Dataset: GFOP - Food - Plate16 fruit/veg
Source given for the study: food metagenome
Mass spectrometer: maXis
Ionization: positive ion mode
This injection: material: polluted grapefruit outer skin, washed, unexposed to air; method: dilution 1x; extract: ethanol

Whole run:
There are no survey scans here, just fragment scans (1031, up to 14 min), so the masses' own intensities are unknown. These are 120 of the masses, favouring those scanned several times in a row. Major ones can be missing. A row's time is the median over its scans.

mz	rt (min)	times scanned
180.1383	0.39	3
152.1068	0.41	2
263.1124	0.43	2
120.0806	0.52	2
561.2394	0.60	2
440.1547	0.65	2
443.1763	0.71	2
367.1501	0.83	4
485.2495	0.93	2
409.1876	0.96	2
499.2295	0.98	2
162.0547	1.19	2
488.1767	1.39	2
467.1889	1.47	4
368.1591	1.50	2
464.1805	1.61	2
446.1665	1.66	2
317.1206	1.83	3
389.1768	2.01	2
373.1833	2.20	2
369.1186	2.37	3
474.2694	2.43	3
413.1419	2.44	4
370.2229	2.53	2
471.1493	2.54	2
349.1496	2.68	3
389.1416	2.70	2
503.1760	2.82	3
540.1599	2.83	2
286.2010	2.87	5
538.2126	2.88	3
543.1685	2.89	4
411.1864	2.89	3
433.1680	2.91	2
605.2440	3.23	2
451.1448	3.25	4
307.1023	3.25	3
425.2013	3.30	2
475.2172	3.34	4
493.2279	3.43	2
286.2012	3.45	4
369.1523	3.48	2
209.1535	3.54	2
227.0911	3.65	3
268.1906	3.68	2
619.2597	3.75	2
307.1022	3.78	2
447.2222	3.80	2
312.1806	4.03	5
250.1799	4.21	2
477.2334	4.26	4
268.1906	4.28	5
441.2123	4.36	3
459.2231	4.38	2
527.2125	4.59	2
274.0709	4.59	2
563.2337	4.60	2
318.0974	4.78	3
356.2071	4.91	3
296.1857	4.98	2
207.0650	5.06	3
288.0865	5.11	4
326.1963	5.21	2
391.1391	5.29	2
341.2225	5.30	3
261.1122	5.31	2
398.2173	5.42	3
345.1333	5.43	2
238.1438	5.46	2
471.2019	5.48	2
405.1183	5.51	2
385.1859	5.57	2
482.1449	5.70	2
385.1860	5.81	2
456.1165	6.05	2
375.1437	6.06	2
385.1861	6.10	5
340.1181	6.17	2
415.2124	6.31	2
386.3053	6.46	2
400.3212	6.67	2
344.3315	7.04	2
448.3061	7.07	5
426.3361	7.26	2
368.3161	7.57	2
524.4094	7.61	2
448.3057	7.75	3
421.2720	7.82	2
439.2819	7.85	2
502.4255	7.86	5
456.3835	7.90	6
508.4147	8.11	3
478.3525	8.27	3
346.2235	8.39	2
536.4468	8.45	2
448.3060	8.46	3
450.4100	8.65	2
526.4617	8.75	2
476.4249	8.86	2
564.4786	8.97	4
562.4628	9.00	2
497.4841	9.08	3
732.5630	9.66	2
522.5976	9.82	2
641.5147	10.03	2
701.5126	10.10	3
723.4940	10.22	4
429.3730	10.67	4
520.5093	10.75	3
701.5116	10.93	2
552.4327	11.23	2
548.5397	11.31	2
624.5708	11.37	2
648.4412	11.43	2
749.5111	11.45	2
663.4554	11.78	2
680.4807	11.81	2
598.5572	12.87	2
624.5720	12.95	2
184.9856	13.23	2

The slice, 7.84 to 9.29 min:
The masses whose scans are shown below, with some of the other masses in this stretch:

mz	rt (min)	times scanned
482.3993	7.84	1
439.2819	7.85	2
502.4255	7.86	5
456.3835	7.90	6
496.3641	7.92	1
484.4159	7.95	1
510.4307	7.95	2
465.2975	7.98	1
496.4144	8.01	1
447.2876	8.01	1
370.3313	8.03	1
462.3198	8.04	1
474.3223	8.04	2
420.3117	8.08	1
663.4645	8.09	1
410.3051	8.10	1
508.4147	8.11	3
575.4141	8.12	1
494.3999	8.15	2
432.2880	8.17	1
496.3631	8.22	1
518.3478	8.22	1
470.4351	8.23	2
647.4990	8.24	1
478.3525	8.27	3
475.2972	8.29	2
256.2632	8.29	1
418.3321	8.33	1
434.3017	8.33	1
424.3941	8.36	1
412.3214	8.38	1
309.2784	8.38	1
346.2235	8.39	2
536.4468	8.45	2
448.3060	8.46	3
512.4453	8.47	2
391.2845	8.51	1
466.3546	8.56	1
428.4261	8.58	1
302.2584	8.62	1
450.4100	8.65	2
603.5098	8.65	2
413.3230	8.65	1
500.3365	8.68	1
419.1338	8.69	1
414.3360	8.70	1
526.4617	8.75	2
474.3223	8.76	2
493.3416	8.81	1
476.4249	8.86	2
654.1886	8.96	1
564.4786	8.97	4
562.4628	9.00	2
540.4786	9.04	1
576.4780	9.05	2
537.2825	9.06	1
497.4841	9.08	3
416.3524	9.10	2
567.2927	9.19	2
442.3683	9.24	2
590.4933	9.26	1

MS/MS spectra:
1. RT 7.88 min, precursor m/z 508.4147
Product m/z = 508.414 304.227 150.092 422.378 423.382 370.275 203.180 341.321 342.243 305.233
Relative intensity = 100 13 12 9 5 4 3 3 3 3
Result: Ion formula probably C34H54NO2+.
Peak assignments:
m/z 150.092 C9H12NO+
m/z 304.227 C19H30NO2+
m/z 341.321 C25H41+
m/z 342.243 C22H32NO2+
m/z 422.378 C30H48N+
m/z 508.414 C34H54NO2+ (precursor)

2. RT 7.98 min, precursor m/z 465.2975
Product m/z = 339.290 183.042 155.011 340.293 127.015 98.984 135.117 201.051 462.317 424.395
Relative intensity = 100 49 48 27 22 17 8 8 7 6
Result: Likely formula C23H45O7P ([M+H]+, ion C23H46O7P+).
Structure candidates for C23H45O7P [M+H]+, most likely first:
CCCCCCCCC=CCCCCCCCC(=O)OCC(O)COP(=O)(O)OCC, p=0.48
CCCCCCCCC=CCCCCCCCC(=O)OCC(O)COP(=O)(OC)OC, p=0.19
none of these, p=0.33
Peak assignments:
m/z 98.984 H4O4P+
m/z 127.015 C2H8O4P+
m/z 135.117 C10H15+
m/z 155.011 C3H8O5P+
m/z 183.042 C5H12O5P+
m/z 339.290 C21H39O3+

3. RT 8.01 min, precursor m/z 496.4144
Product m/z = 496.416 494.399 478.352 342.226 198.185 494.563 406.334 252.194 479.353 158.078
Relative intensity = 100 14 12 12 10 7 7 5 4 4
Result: No annotation.

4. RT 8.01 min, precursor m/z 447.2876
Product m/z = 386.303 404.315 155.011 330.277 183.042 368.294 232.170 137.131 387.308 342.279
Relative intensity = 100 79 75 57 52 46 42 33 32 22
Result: Ion formula probably C23H44O6P+. Another ion of the same compound would help confirm this.

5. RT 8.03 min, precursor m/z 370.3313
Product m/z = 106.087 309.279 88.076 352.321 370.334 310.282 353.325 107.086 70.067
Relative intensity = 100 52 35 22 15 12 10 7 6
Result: C22H43NO3, [M+H]+: FA 18:1 amide of diethanolamine or an isomer (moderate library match).
Peak assignments:
m/z 88.076 C4H10NO+
m/z 106.087 C4H12NO2+
m/z 107.086 C8H11+
m/z 309.279 C20H37O2+
m/z 352.321 C22H42NO2+
m/z 370.334 C22H44NO3+ (precursor)

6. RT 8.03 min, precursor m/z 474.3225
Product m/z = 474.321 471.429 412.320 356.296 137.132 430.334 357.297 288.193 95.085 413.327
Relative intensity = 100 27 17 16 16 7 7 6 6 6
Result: By mass alone: 137.132 C10H17+.

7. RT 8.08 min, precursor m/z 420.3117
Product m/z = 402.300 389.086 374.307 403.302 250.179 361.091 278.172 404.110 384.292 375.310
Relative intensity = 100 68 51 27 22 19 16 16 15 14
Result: Ion formula probably C25H42NO4+.

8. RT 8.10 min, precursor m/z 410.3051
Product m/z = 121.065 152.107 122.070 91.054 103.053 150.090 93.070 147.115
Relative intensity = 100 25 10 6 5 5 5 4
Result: Likely formula C27H39NO2 ([M+H]+, ion C27H40NO2+).
Peak assignments:
m/z 91.054 C7H7+
m/z 93.070 C7H9+
m/z 103.053 C8H7+
m/z 121.065 C8H9O+
m/z 152.107 C9H14NO+

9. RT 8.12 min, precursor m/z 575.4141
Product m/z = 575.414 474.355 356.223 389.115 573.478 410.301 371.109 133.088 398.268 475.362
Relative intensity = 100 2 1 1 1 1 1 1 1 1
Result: Ion formula probably C29H60NaO9+. Another ion of the same compound would help confirm this.

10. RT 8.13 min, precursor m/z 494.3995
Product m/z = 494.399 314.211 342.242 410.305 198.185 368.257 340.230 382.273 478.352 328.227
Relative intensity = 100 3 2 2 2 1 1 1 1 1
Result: Formula candidates: C33H52NO2+ 0.85. Assuming C33H52NO2+: fragments: 410.305 C27H40NO2+, 382.273 C25H36NO2+, 368.257 C24H34NO2+, 342.242 C22H32NO2+, 328.227 C21H30NO2+, 314.211 C20H28NO2+, 198.185 C12H24NO+.

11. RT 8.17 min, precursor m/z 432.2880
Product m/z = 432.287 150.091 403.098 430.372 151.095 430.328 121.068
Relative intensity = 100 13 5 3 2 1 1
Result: Comes out with scan 8, and together they fit one molecule, C27H39NO2, as [M+H]+ there and [M+Na]+ here. That would make the ion C27H39NNaO2+.
Peak assignments:
m/z 150.091 C9H12NO+
m/z 432.287 C27H39NNaO2+ (precursor)

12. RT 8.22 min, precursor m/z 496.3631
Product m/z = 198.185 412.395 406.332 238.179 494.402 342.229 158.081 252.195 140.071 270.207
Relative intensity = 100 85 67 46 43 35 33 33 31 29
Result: Composition C28H50NO6+; not identified further.
Peak assignments:
m/z 158.081 C7H12NO3+
m/z 198.185 C12H24NO+
m/z 252.195 C15H26NO2+
m/z 270.207 C15H28NO3+
m/z 406.332 C25H44NO3+

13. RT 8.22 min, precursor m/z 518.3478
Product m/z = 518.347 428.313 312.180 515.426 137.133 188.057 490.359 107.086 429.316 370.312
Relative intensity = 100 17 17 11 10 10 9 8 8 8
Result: Ion formula probably C30H48NO6+.

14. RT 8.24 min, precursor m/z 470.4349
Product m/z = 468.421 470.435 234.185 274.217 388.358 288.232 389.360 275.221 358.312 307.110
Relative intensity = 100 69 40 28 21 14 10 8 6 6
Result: Formula candidates: C32H56NO+ 0.57. Top candidate: [M+H]+ of C32H55NO. Assuming C32H56NO+: peaks explained: 288.232 C19H30NO+, 234.185 C15H24NO+.

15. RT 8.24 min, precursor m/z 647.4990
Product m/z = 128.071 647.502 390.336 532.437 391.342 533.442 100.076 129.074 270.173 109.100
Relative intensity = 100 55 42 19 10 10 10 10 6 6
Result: By mass alone: 128.071 C6H10NO2+, 100.076 C5H10NO+.

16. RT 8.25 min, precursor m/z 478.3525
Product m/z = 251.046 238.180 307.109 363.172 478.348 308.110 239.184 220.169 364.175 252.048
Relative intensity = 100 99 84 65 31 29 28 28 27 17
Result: Ion formula probably C28H48NO5+. Another ion of the same compound would help confirm this. Some main peaks are unassigned, so the spectrum may be mixed.

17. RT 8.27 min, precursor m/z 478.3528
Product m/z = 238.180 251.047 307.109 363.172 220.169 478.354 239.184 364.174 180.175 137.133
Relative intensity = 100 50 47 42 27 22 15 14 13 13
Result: Ion formula probably C28H48NO5+. Another ion of the same compound would help confirm this.

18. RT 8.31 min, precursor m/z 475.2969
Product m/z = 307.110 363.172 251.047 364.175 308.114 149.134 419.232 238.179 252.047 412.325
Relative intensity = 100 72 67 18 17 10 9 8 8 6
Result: Likely formula C28H43O4P ([M+H]+, ion C28H44O4P+).
Peak assignments:
m/z 251.047 C12H12O4P+
m/z 307.110 C16H20O4P+
m/z 363.172 C20H28O4P+

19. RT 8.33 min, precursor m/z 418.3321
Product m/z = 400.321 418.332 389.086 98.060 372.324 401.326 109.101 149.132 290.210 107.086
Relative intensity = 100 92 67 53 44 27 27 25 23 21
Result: Composition C26H44NO3+; not identified further.
Peak assignments:
m/z 98.060 C5H8NO+
m/z 107.086 C8H11+
m/z 109.101 C8H13+
m/z 149.132 C11H17+
m/z 400.321 C26H42NO2+
m/z 418.332 C26H44NO3+ (precursor)

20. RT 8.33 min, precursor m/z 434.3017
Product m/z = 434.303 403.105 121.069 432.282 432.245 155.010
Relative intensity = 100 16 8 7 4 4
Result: Composition C27H41NNaO2+; not identified further. Another ion of the same compound would help confirm this.

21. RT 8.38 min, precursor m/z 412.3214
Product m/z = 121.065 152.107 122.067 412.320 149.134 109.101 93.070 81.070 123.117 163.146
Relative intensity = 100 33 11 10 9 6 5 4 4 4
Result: Composition C27H42NO2+; not identified further.
Peak assignments:
m/z 81.070 C6H9+
m/z 93.070 C7H9+
m/z 109.101 C8H13+
m/z 121.065 C8H9O+
m/z 123.117 C9H15+
m/z 152.107 C9H14NO+
m/z 412.320 C27H42NO2+ (precursor)

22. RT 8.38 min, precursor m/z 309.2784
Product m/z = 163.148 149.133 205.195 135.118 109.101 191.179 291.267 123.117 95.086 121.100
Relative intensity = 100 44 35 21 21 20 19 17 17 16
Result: [M+H]+ of C20H36O2; best candidate, uncertain: Sclareol, C=CC(C)(O)CCC1C(C)(O)CCC2C(C)(C)CCCC21C.
Structure candidates for C20H36O2 [M+H]+, most likely first:
Sclareol, C=CC(C)(O)CCC1C(C)(O)CCC2C(C)(C)CCCC21C, p=0.57
CC1(CCO)CCC2C(C)(CCC3C(C)(C)CCCC32C)O1, p=0.04
CC(O)C1(C)CCC2C(C)(CCC3C(C)(C)CCCC32C)O1 (in silico), p=0.04
none of these, p=0.35
Peak assignments:
m/z 95.086 C7H11+
m/z 109.101 C8H13+
m/z 121.100 C9H13+
m/z 123.117 C9H15+
m/z 135.118 C10H15+
m/z 149.133 C11H17+
m/z 163.148 C12H19+
m/z 191.179 C14H23+
m/z 205.195 C15H25+

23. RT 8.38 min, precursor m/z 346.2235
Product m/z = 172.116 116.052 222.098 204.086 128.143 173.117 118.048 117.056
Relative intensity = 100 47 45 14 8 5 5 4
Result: By mass alone: 128.143 C8H18N+. Formula candidates: C18H36NOS2+ 0.29.

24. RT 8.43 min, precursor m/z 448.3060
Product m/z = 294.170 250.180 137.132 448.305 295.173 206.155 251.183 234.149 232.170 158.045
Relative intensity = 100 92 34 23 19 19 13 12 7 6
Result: Ion formula probably C26H42NO5+. A better scan would help confirm this.
Peak assignments:
m/z 137.132 C10H17+
m/z 158.045 C6H8NO4+
m/z 234.149 C14H20NO2+
m/z 250.180 C15H24NO2+
m/z 294.170 C16H24NO4+
m/z 448.305 C26H42NO5+ (precursor)

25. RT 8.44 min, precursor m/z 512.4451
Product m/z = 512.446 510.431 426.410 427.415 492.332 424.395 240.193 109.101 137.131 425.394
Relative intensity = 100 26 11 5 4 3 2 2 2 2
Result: Formula candidates: C34H58NO2+ 0.63. Top candidate: [M+H]+ of C34H57NO2. Assuming C34H58NO2+: peaks explained: 426.410 C30H52N+, 424.395 C30H50N+, 109.101 C8H13+.

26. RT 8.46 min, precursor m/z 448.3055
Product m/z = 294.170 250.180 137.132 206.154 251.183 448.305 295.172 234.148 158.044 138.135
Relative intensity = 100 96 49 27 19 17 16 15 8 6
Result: Ion formula probably C26H42NO5+. A better scan would help confirm this.
Peak assignments:
m/z 137.132 C10H17+
m/z 206.154 C13H20NO+
m/z 234.148 C14H20NO2+
m/z 250.180 C15H24NO2+
m/z 294.170 C16H24NO4+
m/z 448.305 C26H42NO5+ (precursor)

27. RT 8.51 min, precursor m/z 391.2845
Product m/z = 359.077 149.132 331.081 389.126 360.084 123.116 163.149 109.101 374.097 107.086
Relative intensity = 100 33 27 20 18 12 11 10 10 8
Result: Ion formula probably C24H39O4+. Some main peaks are unassigned, so the spectrum may be mixed.

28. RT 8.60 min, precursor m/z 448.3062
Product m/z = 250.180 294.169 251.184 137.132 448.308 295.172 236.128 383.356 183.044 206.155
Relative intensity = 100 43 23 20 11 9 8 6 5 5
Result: Formula candidates: C26H42NO5+ 0.74. Assuming C26H42NO5+: fragments: 294.169 C16H24NO4+, 250.180 C15H24NO2+, 236.128 C13H18NO3+, 183.044 C12H7O2+, 137.132 C10H17+.

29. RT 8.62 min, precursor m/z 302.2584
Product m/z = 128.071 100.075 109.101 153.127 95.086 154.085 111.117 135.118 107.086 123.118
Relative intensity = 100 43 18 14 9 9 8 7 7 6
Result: By mass alone: 111.117 C8H15+, 109.101 C8H13+, 107.086 C8H11+, 100.075 C5H10NO+.

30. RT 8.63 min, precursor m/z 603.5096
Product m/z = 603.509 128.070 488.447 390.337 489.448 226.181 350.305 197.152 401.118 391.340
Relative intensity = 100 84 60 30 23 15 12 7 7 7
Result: Formula candidates: C37H67N2O4+ 0.75. Assuming C37H67N2O4+: peaks explained: 488.447 C32H58NO2+, 390.337 C25H44NO2+, 350.305 C22H40NO2+, 226.181 C13H24NO2+, 128.070 C6H10NO2+.

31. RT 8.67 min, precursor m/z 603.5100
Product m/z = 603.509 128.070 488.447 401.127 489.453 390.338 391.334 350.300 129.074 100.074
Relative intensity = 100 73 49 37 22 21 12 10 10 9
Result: By mass alone: 128.070 C6H10NO2+.

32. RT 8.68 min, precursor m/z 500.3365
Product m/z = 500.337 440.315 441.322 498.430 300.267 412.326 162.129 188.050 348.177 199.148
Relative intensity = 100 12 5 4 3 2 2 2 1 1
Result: Ion formula probably C30H46NO5+.
Peak assignments:
m/z 199.148 C15H19+
m/z 440.315 C28H42NO3+
m/z 441.322 C28H43NO3+•
m/z 500.337 C30H46NO5+ (precursor)

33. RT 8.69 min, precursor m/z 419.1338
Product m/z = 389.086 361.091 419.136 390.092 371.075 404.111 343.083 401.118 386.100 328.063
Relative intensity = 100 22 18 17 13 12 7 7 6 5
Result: [M+H]+ of C21H22O9; a weak lead is 7-Hydroxy-3,3',4',5,6,8-hexamethoxyflavone, COc1ccc(-c2oc3c(OC)c(O)c(OC)c(OC)c3c(=O)c2OC)cc1OC or something close to it.
Peak assignments:
m/z 361.091 C18H17O8+
m/z 371.075 C19H15O8+
m/z 389.086 C19H17O9+
m/z 404.111 C20H20O9+•
m/z 419.136 C21H23O9+ (precursor)

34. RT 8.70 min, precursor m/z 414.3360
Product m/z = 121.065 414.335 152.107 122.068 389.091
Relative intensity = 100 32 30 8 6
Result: Likely formula C27H43NO2 ([M+H]+, ion C27H44NO2+).
Peak assignments:
m/z 121.065 C8H9O+
m/z 152.107 C9H14NO+
m/z 414.335 C27H44NO2+ (precursor)

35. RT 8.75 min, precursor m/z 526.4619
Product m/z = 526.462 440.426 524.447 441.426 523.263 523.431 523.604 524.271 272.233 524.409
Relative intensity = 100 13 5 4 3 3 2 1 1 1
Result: Formula candidates: C35H60NO2+ 0.54. Top candidate: [M+H]+ of C35H59NO2.

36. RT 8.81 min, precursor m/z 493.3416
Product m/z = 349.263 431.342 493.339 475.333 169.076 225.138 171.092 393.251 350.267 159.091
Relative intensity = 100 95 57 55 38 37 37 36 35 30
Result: Formula candidates: C31H45N2O3+ 0.64. Top candidate: [M+H]+ of C31H44N2O3. Assuming C31H45N2O3+: peaks explained: 475.333 C31H43N2O2+, 431.342 C30H43N2+, 349.263 C24H33N2+, 225.138 C15H17N2+, 171.092 C11H11N2+, 169.076 C11H9N2+, 159.091 C10H11N2+.

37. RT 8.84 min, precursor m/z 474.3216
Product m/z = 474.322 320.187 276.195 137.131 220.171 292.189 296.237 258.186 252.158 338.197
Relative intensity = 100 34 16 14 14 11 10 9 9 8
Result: Ion formula probably C28H44NO5+.

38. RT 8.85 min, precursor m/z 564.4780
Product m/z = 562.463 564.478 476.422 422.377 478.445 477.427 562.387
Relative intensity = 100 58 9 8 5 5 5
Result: Formula candidates: C38H62NO2+ 0.80. Top candidate: [M+H]+ of C38H61NO2.

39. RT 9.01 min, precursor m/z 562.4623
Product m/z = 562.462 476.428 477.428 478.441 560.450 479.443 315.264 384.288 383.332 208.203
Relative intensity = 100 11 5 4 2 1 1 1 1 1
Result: Not annotated.

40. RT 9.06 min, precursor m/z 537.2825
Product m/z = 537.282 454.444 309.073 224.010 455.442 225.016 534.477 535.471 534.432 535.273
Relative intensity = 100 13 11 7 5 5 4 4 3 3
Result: Ion formula probably C30H42NaO7+.

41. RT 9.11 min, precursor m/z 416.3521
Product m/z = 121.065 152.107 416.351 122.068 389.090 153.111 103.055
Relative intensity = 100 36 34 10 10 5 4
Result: Likely formula C27H45NO2 ([M+H]+, ion C27H46NO2+).
Peak assignments:
m/z 103.055 C8H7+
m/z 121.065 C8H9O+
m/z 152.107 C9H14NO+
m/z 416.351 C27H46NO2+ (precursor)

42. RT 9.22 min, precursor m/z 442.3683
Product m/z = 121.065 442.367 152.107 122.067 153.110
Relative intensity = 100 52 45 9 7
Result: Formula candidates: C29H48NO2+ 0.87. Top candidate: [M+H]+ of C29H47NO2. Assuming C29H48NO2+: assigned ions: 152.107 C9H14NO+, 121.065 C8H9O+.

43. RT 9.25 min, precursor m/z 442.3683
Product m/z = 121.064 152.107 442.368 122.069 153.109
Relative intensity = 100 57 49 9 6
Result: Formula candidates: C29H48NO2+ 0.80. Top candidate: [M+H]+ of C29H47NO2. Assuming C29H48NO2+: assigned ions: 152.107 C9H14NO+, 121.064 C8H9O+.

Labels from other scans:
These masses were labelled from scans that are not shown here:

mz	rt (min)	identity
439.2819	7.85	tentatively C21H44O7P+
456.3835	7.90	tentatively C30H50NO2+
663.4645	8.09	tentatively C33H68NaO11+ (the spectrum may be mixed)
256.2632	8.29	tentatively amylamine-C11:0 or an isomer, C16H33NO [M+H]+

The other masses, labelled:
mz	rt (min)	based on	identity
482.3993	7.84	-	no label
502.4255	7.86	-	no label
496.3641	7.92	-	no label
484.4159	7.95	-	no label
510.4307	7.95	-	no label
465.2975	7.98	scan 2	probably C23H45O7P [M+H]+
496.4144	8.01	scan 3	no label
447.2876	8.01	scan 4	tentatively C23H44O6P+
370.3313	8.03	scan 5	tentatively FA 18:1 amide of diethanolamine or an isomer, C22H43NO3 [M+H]+, usually a lab contaminant
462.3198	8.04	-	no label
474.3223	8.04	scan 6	no label
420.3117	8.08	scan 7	tentatively C25H42NO4+
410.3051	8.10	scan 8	probably C27H39NO2 [M+H]+
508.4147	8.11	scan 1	tentatively C34H54NO2+
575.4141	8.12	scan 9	tentatively C29H60NaO9+
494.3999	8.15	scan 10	no label
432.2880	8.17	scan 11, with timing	probably [M+Na]+ of the molecule that gives 410.3051 (C27H39NO2)
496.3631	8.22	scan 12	C28H50NO6+
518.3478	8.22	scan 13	tentatively C30H48NO6+
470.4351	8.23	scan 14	no label
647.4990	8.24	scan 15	no label
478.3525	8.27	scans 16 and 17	tentatively C28H48NO5+ (the spectrum may be mixed)
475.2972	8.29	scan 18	probably C28H43O4P [M+H]+
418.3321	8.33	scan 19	C26H44NO3+
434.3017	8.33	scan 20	probably C27H41NNaO2+
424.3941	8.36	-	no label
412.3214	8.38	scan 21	C27H42NO2+
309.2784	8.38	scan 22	tentatively Sclareol, C20H36O2 [M+H]+
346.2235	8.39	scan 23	no label
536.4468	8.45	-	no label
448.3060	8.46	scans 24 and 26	tentatively C26H42NO5+
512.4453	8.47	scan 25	no label
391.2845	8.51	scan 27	tentatively C24H39O4+ (the spectrum may be mixed)
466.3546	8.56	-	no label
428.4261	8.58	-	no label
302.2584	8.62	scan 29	no label
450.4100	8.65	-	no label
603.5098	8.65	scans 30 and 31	no label
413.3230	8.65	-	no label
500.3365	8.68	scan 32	tentatively C30H46NO5+
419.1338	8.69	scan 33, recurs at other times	tentatively 7-Hydroxy-3,3',4',5,6,8-hexamethoxyflavone or an isomer, C21H22O9 [M+H]+ (perhaps background, or a peak's tail)
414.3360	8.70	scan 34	probably C27H43NO2 [M+H]+
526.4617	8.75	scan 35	no label
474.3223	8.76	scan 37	tentatively C28H44NO5+
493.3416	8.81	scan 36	no label
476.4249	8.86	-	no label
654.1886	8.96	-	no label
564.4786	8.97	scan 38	no label
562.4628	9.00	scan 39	no label
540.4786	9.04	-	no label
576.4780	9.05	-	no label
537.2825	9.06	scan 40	tentatively C30H42NaO7+
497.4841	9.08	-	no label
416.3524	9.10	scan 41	probably C27H45NO2 [M+H]+
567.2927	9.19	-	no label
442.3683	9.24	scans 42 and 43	no label
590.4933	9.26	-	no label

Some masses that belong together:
- At 8.10 min, 2 masses probably come from one molecule, C27H39NO2: 410.3051 [M+H]+ and 432.2880 [M+Na]+.